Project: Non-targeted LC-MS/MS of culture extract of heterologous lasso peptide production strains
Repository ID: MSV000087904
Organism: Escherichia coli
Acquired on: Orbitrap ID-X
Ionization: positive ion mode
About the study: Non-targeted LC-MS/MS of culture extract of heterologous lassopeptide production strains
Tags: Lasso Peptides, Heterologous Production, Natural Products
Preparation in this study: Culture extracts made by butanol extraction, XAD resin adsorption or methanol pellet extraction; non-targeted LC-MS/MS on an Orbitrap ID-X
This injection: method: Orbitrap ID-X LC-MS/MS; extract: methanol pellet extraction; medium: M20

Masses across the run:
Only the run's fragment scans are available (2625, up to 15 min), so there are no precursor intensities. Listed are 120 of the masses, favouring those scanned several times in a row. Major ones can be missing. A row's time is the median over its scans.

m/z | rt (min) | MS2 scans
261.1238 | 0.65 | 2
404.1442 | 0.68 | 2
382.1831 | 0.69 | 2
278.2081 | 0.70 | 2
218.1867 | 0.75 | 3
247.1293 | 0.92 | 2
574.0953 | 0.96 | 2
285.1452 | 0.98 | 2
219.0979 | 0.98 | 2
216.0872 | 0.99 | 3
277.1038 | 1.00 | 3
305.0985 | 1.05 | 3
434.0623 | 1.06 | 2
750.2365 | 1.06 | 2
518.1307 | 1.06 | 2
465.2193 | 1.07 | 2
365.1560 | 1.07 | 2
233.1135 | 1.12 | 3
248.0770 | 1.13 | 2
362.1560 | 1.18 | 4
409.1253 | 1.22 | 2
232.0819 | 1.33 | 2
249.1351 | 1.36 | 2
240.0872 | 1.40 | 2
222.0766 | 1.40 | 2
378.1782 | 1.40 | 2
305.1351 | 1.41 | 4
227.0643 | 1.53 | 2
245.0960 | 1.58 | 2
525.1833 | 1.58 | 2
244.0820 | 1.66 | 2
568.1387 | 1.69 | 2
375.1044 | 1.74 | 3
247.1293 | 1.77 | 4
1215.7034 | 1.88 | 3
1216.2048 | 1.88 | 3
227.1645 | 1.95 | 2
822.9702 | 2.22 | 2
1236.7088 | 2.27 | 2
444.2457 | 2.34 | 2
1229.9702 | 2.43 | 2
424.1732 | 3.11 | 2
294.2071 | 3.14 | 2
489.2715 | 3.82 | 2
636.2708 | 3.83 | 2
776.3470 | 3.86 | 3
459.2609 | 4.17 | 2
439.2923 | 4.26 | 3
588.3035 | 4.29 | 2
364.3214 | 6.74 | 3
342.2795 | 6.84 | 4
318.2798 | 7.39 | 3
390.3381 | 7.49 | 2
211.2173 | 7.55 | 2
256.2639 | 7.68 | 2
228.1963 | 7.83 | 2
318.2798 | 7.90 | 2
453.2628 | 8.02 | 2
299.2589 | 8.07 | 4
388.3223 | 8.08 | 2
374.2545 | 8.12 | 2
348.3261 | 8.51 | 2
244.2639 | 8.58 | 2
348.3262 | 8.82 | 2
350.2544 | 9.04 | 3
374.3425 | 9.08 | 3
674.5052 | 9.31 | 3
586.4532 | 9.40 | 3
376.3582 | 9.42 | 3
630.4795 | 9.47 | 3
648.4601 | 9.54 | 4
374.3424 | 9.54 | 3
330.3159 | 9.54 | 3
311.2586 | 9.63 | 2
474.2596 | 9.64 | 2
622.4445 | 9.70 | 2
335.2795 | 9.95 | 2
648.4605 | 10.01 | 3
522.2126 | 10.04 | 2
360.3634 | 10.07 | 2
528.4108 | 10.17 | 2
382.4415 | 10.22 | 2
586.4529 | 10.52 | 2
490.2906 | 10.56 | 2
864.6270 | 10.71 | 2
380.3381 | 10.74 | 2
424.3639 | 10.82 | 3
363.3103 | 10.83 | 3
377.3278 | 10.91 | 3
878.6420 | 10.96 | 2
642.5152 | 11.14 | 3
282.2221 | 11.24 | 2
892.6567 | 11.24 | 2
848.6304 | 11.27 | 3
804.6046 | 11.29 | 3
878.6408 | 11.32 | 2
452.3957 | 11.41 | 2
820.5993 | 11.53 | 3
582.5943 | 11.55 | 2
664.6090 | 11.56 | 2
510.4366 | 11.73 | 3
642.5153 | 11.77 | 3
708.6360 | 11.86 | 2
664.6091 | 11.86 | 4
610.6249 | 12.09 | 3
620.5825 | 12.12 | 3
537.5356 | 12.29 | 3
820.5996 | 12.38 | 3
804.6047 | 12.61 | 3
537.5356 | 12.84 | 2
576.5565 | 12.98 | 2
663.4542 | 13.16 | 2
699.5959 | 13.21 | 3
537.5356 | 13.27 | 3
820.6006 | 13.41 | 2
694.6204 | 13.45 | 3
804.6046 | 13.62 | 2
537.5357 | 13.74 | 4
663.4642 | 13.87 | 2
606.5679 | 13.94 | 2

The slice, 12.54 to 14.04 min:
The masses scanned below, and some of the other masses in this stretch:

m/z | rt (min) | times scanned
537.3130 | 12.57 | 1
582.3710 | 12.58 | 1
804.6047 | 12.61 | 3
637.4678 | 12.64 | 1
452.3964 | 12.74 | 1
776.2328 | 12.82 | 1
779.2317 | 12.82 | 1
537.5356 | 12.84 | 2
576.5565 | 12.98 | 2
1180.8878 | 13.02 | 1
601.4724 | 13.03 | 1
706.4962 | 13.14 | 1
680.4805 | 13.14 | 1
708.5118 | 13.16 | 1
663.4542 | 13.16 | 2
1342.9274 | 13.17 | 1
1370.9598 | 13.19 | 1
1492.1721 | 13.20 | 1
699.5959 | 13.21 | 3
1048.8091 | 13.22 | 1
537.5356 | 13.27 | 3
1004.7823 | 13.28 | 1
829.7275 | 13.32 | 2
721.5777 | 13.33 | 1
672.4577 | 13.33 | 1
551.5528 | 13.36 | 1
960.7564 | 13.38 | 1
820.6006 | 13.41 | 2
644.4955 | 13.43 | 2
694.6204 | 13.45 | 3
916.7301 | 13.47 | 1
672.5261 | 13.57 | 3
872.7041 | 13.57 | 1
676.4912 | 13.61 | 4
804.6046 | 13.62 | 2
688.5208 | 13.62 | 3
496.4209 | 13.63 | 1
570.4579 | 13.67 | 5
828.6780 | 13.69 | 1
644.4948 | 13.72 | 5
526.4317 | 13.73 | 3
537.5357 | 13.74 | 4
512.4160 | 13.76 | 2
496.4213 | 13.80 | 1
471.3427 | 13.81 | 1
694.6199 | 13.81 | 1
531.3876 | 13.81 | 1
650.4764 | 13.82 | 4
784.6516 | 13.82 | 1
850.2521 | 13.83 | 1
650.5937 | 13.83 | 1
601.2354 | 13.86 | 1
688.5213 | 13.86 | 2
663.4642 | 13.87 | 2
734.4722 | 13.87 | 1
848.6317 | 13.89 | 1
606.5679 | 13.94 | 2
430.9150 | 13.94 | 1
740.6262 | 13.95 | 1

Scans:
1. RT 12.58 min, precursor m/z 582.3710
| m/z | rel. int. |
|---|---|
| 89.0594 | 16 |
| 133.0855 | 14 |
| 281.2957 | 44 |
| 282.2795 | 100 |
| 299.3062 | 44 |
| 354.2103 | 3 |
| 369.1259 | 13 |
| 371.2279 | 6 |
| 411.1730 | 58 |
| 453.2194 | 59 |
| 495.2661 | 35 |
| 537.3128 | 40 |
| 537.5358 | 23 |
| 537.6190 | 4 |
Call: Precursor loses C2H7N to 537.3128. By mass alone: 133.0855 C6H13O3+, 89.0594 C4H9O2+. Often a marker: 89.0594 (polyethylene glycol unit); isomers are possible.

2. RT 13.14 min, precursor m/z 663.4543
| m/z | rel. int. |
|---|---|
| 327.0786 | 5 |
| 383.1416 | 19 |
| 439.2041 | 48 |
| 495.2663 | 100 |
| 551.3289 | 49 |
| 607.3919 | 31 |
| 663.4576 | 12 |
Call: [M+H]+ of Tris(2,4-di-tert-butylphenyl)phosphate (C42H63O4P); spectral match. CC(C)(C)c1ccc(OP(=O)(Oc2ccc(C(C)(C)C)cc2C(C)(C)C)Oc2ccc(C(C)(C)C)cc2C(C)(C)C)c(C(C)(C)C)c1.
Annotated peaks:
  663.4576 precursor
  607.3919 C38H56O4P+ loss of C4H8
  551.3289 C34H48O4P+ loss of C8H16
  495.2663 C30H40O4P+ loss of C12H24
  439.2041 C26H32O4P+
  383.1416 C22H24O4P+

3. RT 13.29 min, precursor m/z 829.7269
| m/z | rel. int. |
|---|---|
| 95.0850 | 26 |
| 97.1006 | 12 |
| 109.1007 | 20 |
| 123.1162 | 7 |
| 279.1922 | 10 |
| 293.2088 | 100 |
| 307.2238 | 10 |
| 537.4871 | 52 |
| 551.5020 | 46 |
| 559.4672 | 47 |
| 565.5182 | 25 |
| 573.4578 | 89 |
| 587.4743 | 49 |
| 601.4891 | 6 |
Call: Best ion formula, uncertain: C51H98NaO6+.
Annotated peaks:
  559.4672 C34H64NaO4+
  307.2238 C17H32NaO3+
  293.2088 C16H30NaO3+
  279.1922 C15H28NaO3+
  123.1162 C9H15+
  109.1007 C8H13+
  97.1006 C7H13+
  95.0850 C7H11+

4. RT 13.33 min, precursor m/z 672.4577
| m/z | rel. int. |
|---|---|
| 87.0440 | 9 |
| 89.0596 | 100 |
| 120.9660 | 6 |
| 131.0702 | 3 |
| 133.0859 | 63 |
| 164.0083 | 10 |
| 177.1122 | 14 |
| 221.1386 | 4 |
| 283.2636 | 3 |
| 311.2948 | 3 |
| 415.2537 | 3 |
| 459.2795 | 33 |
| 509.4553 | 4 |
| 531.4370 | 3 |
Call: Tentatively the lipid PE 29:0 (C34H68NO8P, [M+Na]+). Another ion of the same compound would help confirm this.
Annotated peaks:
  164.0083 C2H8NNaO4P+
  87.0440 C4H7O2+

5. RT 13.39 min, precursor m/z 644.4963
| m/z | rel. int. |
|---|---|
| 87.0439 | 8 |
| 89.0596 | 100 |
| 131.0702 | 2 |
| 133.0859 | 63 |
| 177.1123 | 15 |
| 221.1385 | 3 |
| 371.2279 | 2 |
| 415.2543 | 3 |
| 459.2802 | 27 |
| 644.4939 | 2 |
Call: Likely formula C32H66O11 ([M+NH4]+, ion C32H70NO11+). Class: Organooxygen compounds.
Annotated peaks:
  644.4939 precursor
  459.2802 C20H43O11+ loss of C12H27N
  177.1123 C8H17O4+
  133.0859 C6H13O3+
  89.0596 C4H9O2+
  87.0439 C4H7O2+
Chance of each structure for C32H66O11 [M+NH4]+:
  CCCCCCCCCCCCOCCOCCOCCOCCOCCOCCOCCOCCOCCOCCO, p=0.37
  CC(C)CC(C)CC(CC(C)C)OCCOCCOCCOCCOCCOCCOCCOCCOCCOCCO, p=0.06
  CCCCCCCCCCC(C)OCCOCCOCCOCCOCCOCCOCCOCCOCCOCCO (in silico), p=0.04
  other, p=0.53

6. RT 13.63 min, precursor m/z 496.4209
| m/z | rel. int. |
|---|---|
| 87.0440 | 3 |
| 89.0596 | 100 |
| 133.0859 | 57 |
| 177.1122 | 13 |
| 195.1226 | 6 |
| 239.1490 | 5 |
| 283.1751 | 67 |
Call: Likely formula C26H54O7 ([M+NH4]+, ion C26H58NO7+).
Annotated peaks:
  283.1751 C12H27O7+
  239.1490 C10H23O6+
  195.1226 C8H19O5+

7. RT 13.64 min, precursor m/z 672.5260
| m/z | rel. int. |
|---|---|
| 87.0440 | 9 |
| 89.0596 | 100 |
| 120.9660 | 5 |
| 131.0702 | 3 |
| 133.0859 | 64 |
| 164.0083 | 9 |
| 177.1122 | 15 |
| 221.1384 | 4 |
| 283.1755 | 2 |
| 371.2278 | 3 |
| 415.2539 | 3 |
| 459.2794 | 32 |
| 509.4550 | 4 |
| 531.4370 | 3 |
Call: Likely formula C34H70O11 ([M+NH4]+, ion C34H74NO11+). Class: Organooxygen compounds.
Annotated peaks:
  509.4550 C32H61O4+
  459.2794 C20H43O11+
  221.1384 C10H21O5+
  177.1122 C8H17O4+
  133.0859 C6H13O3+
  89.0596 C4H9O2+
  87.0440 C4H7O2+
Chance of each structure for C34H70O11 [M+NH4]+:
  CCCCCCCCCCCCCCOCCOCCOCCOCCOCCOCCOCCOCCOCCOCCO, p=0.28
  CCCCCCCCCCCCC(C)OCCOCCOCCOCCOCCOCCOCCOCCOCCOCCO (in silico), p=0.05
  other, p=0.67

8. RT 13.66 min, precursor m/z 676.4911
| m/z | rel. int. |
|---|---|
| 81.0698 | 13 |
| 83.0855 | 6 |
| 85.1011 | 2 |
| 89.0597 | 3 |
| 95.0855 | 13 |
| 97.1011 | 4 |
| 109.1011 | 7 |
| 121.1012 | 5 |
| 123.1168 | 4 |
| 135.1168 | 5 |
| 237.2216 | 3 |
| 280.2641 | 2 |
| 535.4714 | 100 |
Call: [M+H]+ of PE 31:1, C36H70NO8P (rule-based lipid annotation).
Annotated peaks:
  535.4714 C34H63O4+ loss of C2H8NO4P
  135.1168 C10H15+
  123.1168 C9H15+
  121.1012 C9H13+
  109.1011 C8H13+
  97.1011 C7H13+
  95.0855 C7H11+
  83.0855 C6H11+
  81.0698 C6H9+

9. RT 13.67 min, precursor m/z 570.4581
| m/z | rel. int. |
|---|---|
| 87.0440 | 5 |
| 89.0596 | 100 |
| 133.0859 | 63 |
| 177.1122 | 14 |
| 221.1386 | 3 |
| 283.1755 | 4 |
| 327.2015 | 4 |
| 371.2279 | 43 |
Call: Likely formula C29H60O9 ([M+NH4]+, ion C29H64NO9+). Class: Organooxygen compounds.
Annotated peaks:
  371.2279 C16H35O9+ loss of C13H29N
  177.1122 C8H17O4+
  133.0859 C6H13O3+
  89.0596 C4H9O2+
  87.0440 C4H7O2+
Chance of each structure for C29H60O9 [M+NH4]+:
  CCCCCCCCCCCC(C)OCCOCCOCCOCCOCCOCCOCCOCCO, p=0.26
  CCCCCCCCCCCCCOCCOCCOCCOCCOCCOCCOCCOCCO, p=0.14
  CCCCCCCCCCC(CC)OCCOCCOCCOCCOCCOCCOCCOCCO (in silico), p=0.04
  CCCCCCC(CCCCCC)OCCOCCOCCOCCOCCOCCOCCOCCO (in silico), p=0.03
  other, p=0.53

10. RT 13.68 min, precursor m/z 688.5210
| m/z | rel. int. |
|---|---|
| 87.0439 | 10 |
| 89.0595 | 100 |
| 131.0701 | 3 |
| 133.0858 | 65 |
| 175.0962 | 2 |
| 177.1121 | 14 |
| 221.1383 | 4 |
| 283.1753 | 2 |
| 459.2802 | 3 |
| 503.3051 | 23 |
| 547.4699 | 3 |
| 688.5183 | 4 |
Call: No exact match. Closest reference: Polidocanol, CCCCCCCCCCCCOCCOCCOCCOCCOCCOCCOCCOCCOCCO ([M+NH4]+ 600.4681), shifted by +88.0524 (+C4H8O2). So [M+NH4]+ of C34H70O12. Treat the relationship as a lead only.
Annotated peaks:
  688.5183 precursor
  503.3051 C22H47O12+ loss of C12H27N
  459.2802 C20H43O11+
  283.1753 C12H27O7+
  221.1383 C10H21O5+
  177.1121 C8H17O4+
  175.0962 C8H15O4+
  133.0858 C6H13O3+
  131.0701 C6H11O3+
  89.0595 C4H9O2+
  87.0439 C4H7O2+

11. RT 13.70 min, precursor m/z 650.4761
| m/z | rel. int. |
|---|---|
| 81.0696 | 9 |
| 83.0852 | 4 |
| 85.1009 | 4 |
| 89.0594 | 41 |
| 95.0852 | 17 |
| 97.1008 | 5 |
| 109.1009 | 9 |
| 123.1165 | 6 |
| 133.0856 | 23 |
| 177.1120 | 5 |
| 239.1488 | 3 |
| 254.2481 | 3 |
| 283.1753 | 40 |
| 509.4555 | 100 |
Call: [M+H]+ of PE 29:0, C34H68NO8P (rule-based lipid annotation).
Annotated peaks:
  509.4555 C32H61O4+ loss of C2H8NO4P
  123.1165 C9H15+
  109.1009 C8H13+
  97.1008 C7H13+
  95.0852 C7H11+
  83.0852 C6H11+
  81.0696 C6H9+

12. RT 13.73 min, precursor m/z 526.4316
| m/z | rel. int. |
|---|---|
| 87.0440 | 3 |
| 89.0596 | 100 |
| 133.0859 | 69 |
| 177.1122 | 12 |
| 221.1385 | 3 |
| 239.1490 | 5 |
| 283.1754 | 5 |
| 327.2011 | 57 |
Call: Likely formula C27H56O8 ([M+NH4]+, ion C27H60NO8+). Class: Organooxygen compounds.
Annotated peaks:
  327.2011 C14H31O8+ loss of C13H29N
  283.1754 C12H27O7+
  239.1490 C10H23O6+
Chance of each structure for C27H56O8 [M+NH4]+:
  CCCCCCCCCCCCCOCCOCCOCCOCCOCCOCCOCCO, p=0.19
  CCCCCCCCCCCC(C)OCCOCCOCCOCCOCCOCCOCCO (in silico), p=0.10
  other, p=0.71

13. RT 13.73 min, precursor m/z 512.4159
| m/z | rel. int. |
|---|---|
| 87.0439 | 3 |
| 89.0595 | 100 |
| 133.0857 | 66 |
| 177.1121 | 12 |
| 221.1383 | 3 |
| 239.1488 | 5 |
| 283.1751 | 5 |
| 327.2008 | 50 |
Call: Likely formula C26H54O8 ([M+NH4]+, ion C26H58NO8+).
Annotated peaks:
  327.2008 C14H31O8+ loss of C12H27N
  283.1751 C12H27O7+
  239.1488 C10H23O6+
  177.1121 C8H17O4+
  133.0857 C6H13O3+
  89.0595 C4H9O2+

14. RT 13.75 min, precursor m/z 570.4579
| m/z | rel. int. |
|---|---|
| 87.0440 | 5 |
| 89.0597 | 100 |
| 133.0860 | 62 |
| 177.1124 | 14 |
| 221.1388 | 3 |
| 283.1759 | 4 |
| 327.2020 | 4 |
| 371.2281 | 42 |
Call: Likely formula C29H60O9 ([M+NH4]+, ion C29H64NO9+). Class: Organooxygen compounds.
Annotated peaks:
  371.2281 C16H35O9+ loss of C13H29N
  327.2020 C14H31O8+
  283.1759 C12H27O7+
  177.1124 C8H17O4+
  133.0860 C6H13O3+
  89.0597 C4H9O2+
  87.0440 C4H7O2+
Chance of each structure for C29H60O9 [M+NH4]+:
  CCCCCCCCCCCC(C)OCCOCCOCCOCCOCCOCCOCCOCCO, p=0.26
  CCCCCCCCCCCCCOCCOCCOCCOCCOCCOCCOCCOCCO, p=0.14
  CCCCCCCCCCC(CC)OCCOCCOCCOCCOCCOCCOCCOCCO (in silico), p=0.04
  CCCCCCC(CCCCCC)OCCOCCOCCOCCOCCOCCOCCOCCO (in silico), p=0.03
  other, p=0.53

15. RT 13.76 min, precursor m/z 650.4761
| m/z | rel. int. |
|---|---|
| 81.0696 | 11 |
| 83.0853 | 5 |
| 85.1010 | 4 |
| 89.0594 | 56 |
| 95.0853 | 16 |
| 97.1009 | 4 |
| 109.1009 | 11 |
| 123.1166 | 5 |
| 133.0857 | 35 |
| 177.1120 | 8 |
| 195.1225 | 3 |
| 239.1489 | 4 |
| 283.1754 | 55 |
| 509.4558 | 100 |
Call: Level 3: PE 29:0 | C34H68NO8P | [M+H]+.
Annotated peaks:
  509.4558 C32H61O4+ loss of C2H8NO4P
  123.1166 C9H15+
  109.1009 C8H13+
  97.1009 C7H13+
  95.0853 C7H11+
  83.0853 C6H11+
  81.0696 C6H9+

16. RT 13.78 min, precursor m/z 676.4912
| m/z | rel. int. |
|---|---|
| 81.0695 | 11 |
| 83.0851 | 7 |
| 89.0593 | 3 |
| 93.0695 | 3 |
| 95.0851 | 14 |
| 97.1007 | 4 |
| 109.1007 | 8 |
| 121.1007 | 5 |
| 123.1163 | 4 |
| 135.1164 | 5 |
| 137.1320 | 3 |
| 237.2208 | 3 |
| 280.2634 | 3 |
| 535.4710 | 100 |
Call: [M+H]+ of PE 31:1, C36H70NO8P (rule-based lipid annotation).
Annotated peaks:
  535.4710 C34H63O4+ loss of C2H8NO4P
  135.1164 C10H15+
  123.1163 C9H15+
  121.1007 C9H13+
  109.1007 C8H13+
  97.1007 C7H13+
  95.0851 C7H11+
  83.0851 C6H11+
  81.0695 C6H9+

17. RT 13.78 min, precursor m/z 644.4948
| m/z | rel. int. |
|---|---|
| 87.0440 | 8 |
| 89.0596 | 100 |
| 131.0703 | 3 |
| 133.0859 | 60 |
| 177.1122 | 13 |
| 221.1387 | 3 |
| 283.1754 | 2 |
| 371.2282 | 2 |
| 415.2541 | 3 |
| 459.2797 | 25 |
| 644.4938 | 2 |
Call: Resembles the [M+NH4]+ spectrum of Polidocanol (CCCCCCCCCCCCOCCOCCOCCOCCOCCOCCOCCOCCOCCO, m/z 600.4681); the precursor differs by +C2H4O. Ion C32H70NO11+, neutral C32H66O11. The link is tentative.
Annotated peaks:
  644.4938 precursor
  459.2797 C20H43O11+ loss of C12H27N
  415.2541 C18H39O10+
  371.2282 C16H35O9+
  283.1754 C12H27O7+
  221.1387 C10H21O5+
  177.1122 C8H17O4+
  133.0859 C6H13O3+
  131.0703 C6H11O3+
  89.0596 C4H9O2+
  87.0440 C4H7O2+

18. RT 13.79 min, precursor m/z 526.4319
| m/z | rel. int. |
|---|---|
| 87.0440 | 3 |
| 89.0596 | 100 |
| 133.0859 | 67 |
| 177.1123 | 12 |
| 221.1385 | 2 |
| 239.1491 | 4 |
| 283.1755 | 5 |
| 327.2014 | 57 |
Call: Likely formula C27H56O8 ([M+NH4]+, ion C27H60NO8+).
Annotated peaks:
  327.2014 C14H31O8+ loss of C13H29N
  283.1755 C12H27O7+
  239.1491 C10H23O6+
Chance of each structure for C27H56O8 [M+NH4]+:
  CCCCCCCCCCCCCOCCOCCOCCOCCOCCOCCOCCO, p=0.19
  CCCCCCCCCCCC(C)OCCOCCOCCOCCOCCOCCOCCO (in silico), p=0.10
  other, p=0.71

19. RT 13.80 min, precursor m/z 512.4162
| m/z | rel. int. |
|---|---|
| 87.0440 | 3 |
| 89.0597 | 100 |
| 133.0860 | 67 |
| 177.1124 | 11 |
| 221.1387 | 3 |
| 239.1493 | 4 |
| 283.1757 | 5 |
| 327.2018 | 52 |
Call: Likely formula C26H54O8 ([M+NH4]+, ion C26H58NO8+). Class: Organooxygen compounds.
Annotated peaks:
  327.2018 C14H31O8+ loss of C12H27N
  283.1757 C12H27O7+
  239.1493 C10H23O6+
  177.1124 C8H17O4+
  133.0860 C6H13O3+
  89.0597 C4H9O2+

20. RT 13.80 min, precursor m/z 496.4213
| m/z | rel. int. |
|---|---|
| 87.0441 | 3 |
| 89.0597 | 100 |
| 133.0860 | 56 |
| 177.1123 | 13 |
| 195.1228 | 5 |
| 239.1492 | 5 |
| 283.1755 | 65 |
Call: Likely formula C26H54O7 ([M+NH4]+, ion C26H58NO7+). Class: Organooxygen compounds.
Annotated peaks:
  283.1755 C12H27O7+
  239.1492 C10H23O6+
  195.1228 C8H19O5+

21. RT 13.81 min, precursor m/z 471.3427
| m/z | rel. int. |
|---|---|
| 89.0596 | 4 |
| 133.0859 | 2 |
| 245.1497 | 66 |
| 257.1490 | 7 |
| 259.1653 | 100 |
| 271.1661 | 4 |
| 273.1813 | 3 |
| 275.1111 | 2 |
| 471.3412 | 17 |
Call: Formula candidates: C25H47N2O6+, score 0.68. Under C25H47N2O6+: fragments: 259.1653 C12H23N2O4+, 257.1490 C12H21N2O4+, 245.1497 C11H21N2O4+.

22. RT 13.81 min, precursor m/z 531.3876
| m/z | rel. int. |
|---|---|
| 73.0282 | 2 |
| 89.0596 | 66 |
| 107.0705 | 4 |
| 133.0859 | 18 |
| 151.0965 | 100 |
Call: Likely formula C27H56O8 ([M+Na]+, ion C27H56NaO8+). Class: Organooxygen compounds. Another ion of the same compound would help confirm this.
Annotated peaks:
  151.0965 C6H15O4+
  107.0705 C4H11O3+

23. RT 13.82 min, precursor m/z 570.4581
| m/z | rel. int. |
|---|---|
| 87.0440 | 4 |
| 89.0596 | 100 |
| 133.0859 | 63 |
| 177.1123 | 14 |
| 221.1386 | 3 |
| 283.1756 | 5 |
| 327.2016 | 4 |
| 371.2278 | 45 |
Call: Likely formula C29H60O9 ([M+NH4]+, ion C29H64NO9+). Class: Organooxygen compounds.
Annotated peaks:
  371.2278 C16H35O9+ loss of C13H29N
  327.2016 C14H31O8+
  283.1756 C12H27O7+
  177.1123 C8H17O4+
  133.0859 C6H13O3+
  89.0596 C4H9O2+
  87.0440 C4H7O2+
Chance of each structure for C29H60O9 [M+NH4]+:
  CCCCCCCCCCCC(C)OCCOCCOCCOCCOCCOCCOCCOCCO, p=0.26
  CCCCCCCCCCCCCOCCOCCOCCOCCOCCOCCOCCOCCO, p=0.14
  CCCCCCCCCCC(CC)OCCOCCOCCOCCOCCOCCOCCOCCO (in silico), p=0.04
  CCCCCCC(CCCCCC)OCCOCCOCCOCCOCCOCCOCCOCCO (in silico), p=0.03
  other, p=0.53

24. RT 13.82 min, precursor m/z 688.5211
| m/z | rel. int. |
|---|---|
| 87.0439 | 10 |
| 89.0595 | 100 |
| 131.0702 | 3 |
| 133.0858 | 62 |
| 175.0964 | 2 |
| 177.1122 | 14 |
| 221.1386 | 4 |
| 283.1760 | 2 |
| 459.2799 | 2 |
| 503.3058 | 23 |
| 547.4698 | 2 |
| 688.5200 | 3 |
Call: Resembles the [M+NH4]+ spectrum of Polidocanol (CCCCCCCCCCCCOCCOCCOCCOCCOCCOCCOCCOCCOCCO, m/z 600.4681); the precursor differs by +C4H8O2. Ion C34H74NO12+, neutral C34H70O12. The scaffold is a hypothesis.
Annotated peaks:
  688.5200 precursor
  503.3058 C22H47O12+ loss of C12H27N
  459.2799 C20H43O11+
  283.1760 C12H27O7+
  221.1386 C10H21O5+
  177.1122 C8H17O4+
  175.0964 C8H15O4+
  133.0858 C6H13O3+
  131.0702 C6H11O3+
  89.0595 C4H9O2+
  87.0439 C4H7O2+

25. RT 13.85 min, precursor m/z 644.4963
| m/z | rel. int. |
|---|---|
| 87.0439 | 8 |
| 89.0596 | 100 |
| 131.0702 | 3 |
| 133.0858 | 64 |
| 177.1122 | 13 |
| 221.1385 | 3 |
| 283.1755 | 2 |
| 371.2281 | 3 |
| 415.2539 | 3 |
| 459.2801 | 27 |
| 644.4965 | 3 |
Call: Level 3: related to the [M+NH4]+ ion of Polidocanol, CCCCCCCCCCCCOCCOCCOCCOCCOCCOCCOCCOCCOCCO, with +C2H4O (+44.0262 Da). Ion C32H70NO11+, neutral C32H66O11. The scaffold is a hypothesis.
Annotated peaks:
  644.4965 precursor
  459.2801 C20H43O11+ loss of C12H27N
  415.2539 C18H39O10+
  371.2281 C16H35O9+
  283.1755 C12H27O7+
  221.1385 C10H21O5+
  177.1122 C8H17O4+
  133.0858 C6H13O3+
  131.0702 C6H11O3+
  89.0596 C4H9O2+
  87.0439 C4H7O2+

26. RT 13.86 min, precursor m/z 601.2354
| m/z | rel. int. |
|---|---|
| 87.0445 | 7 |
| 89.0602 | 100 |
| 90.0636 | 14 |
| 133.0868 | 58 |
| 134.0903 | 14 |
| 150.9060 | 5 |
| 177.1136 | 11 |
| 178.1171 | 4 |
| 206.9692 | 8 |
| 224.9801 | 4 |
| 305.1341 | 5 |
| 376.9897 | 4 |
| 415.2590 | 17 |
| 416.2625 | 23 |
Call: By mass alone: 89.0602 C4H9O2+, 87.0445 C4H7O2+. Often a marker: 89.0602 (polyethylene glycol unit); isomers are possible.

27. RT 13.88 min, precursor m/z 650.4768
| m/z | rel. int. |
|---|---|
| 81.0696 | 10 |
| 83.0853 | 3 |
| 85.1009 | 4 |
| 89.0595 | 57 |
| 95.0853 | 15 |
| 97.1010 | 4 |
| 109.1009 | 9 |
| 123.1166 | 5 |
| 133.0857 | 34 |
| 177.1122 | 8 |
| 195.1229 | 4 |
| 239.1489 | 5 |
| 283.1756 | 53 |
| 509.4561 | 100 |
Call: Level 3: PE 29:0 | C34H68NO8P | [M+H]+.
Annotated peaks:
  509.4561 C32H61O4+ loss of C2H8NO4P
  123.1166 C9H15+
  109.1009 C8H13+
  95.0853 C7H11+
  85.1009 C6H13+
  81.0696 C6H9+

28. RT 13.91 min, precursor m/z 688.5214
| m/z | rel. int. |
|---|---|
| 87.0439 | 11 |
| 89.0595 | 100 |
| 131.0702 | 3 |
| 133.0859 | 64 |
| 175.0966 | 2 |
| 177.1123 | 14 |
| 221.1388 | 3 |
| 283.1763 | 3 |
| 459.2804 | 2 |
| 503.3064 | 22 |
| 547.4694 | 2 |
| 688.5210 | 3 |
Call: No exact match. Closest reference: Polidocanol, CCCCCCCCCCCCOCCOCCOCCOCCOCCOCCOCCOCCOCCO ([M+NH4]+ 600.4681), shifted by +88.0524 (+C4H8O2). Formula C34H70O12, [M+NH4]+. The formula is firmer than the structure.
Annotated peaks:
  688.5210 precursor
  503.3064 C22H47O12+ loss of C12H27N
  459.2804 C20H43O11+
  221.1388 C10H21O5+
  177.1123 C8H17O4+
  175.0966 C8H15O4+
  133.0859 C6H13O3+
  131.0702 C6H11O3+
  89.0595 C4H9O2+
  87.0439 C4H7O2+

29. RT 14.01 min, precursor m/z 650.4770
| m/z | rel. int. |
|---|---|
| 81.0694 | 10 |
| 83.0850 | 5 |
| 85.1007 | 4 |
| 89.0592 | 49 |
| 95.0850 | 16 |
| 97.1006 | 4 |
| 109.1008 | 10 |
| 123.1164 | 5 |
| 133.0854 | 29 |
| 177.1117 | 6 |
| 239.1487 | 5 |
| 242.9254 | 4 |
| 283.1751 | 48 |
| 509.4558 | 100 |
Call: phosphatidylethanolamine; PE 29:0; C34H68NO8P; [M+H]+. Only the total of carbons and double bonds is known.
Annotated peaks:
  509.4558 C32H61O4+ loss of C2H8NO4P
  123.1164 C9H15+
  109.1008 C8H13+
  97.1006 C7H13+
  95.0850 C7H11+
  85.1007 C6H13+
  83.0850 C6H11+
  81.0694 C6H9+

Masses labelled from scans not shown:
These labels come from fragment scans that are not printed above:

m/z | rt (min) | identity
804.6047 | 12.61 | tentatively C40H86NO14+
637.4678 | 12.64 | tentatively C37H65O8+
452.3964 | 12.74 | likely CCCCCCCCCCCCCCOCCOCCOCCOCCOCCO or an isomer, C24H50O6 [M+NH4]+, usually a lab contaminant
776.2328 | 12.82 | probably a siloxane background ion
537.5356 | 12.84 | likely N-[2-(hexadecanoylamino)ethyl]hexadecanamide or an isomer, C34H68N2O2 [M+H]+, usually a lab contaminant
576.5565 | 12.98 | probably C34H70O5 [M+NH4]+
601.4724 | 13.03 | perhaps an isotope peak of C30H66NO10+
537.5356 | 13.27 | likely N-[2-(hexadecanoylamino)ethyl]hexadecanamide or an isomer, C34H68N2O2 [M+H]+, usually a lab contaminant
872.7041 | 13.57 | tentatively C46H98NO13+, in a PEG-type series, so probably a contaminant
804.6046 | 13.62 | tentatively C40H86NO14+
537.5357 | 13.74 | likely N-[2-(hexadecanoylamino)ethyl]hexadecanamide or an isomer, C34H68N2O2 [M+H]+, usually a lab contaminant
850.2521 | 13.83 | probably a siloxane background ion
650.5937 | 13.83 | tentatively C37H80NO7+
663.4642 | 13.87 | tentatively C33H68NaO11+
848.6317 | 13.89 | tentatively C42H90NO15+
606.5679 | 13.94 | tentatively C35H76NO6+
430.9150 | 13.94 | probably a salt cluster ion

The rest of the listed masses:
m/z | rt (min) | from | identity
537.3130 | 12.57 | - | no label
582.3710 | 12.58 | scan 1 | no label
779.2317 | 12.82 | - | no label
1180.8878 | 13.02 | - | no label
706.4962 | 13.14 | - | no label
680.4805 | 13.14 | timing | probably [M+NH4]+ of the molecule that gives 663.4542 (putatively Tris(2,4-di-tert-butylphenyl)phosphate), usually a lab contaminant
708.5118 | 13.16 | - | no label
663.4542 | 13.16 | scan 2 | putatively Tris(2,4-di-tert-butylphenyl)phosphate, C42H63O4P [M+H]+, usually a lab contaminant
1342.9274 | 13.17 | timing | probably [2M+NH4]+ of the molecule that gives 663.4542 (putatively Tris(2,4-di-tert-butylphenyl)phosphate), usually a lab contaminant
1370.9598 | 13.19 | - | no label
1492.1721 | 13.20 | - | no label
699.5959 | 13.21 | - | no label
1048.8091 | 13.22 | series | probably an ethoxylated polymer, in a series with steps of C2H4O
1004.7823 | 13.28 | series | probably an ethoxylated polymer, in a series with steps of C2H4O
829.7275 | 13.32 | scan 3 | tentatively C51H98NaO6+
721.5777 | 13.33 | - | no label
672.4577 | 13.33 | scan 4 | tentatively PE 29:0, C34H68NO8P [M+Na]+
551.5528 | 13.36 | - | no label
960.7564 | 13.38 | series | probably an ethoxylated polymer, in a series with steps of C2H4O
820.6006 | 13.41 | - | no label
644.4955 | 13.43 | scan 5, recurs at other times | probably C32H66O11 [M+NH4]+ (perhaps background, or a peak's tail)
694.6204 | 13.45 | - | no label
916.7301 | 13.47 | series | probably an ethoxylated polymer, in a series with steps of C2H4O
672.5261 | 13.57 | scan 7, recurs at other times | probably C34H70O11 [M+NH4]+ (perhaps background, or a peak's tail)
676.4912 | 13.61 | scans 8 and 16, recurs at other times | PE 31:1, C36H70NO8P [M+H]+ (perhaps background, or a peak's tail)
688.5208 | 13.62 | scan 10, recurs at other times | probably C34H70O12 [M+NH4]+ (perhaps background, or a peak's tail)
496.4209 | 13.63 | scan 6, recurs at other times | probably C26H54O7 [M+NH4]+ (perhaps background, or a peak's tail)
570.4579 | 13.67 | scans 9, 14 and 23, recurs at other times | probably C29H60O9 [M+NH4]+ (perhaps background, or a peak's tail)
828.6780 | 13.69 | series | probably an ethoxylated polymer, in a series with steps of C2H4O
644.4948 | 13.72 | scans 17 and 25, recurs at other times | probably C32H66O11 [M+NH4]+ (perhaps background, or a peak's tail)
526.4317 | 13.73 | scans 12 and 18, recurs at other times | probably C27H56O8 [M+NH4]+ (perhaps background, or a peak's tail)
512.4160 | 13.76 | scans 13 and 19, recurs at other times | probably C26H54O8 [M+NH4]+ (perhaps background, or a peak's tail)
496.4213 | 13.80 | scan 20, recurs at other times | probably C26H54O7 [M+NH4]+ (perhaps background, or a peak's tail)
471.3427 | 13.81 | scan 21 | no label
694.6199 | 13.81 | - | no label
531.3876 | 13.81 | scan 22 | probably C27H56O8 [M+Na]+
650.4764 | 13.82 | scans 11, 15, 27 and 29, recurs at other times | PE 29:0, C34H68NO8P [M+H]+ (perhaps background, or a peak's tail)
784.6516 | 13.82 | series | probably an ethoxylated polymer, in a series with steps of C2H4O
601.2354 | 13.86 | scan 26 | no label
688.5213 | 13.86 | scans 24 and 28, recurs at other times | probably C34H70O12 [M+NH4]+ (perhaps background, or a peak's tail)
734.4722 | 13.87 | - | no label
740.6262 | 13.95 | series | probably an ethoxylated polymer, in a series with steps of C2H4O

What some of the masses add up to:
- At 13.16 min, 3 masses probably come from one molecule, putatively Tris(2,4-di-tert-butylphenyl)phosphate (C42H63O4P), usually a lab contaminant: 663.4542 [M+H]+, 680.4805 [M+NH4]+ and 1342.9274 [2M+NH4]+.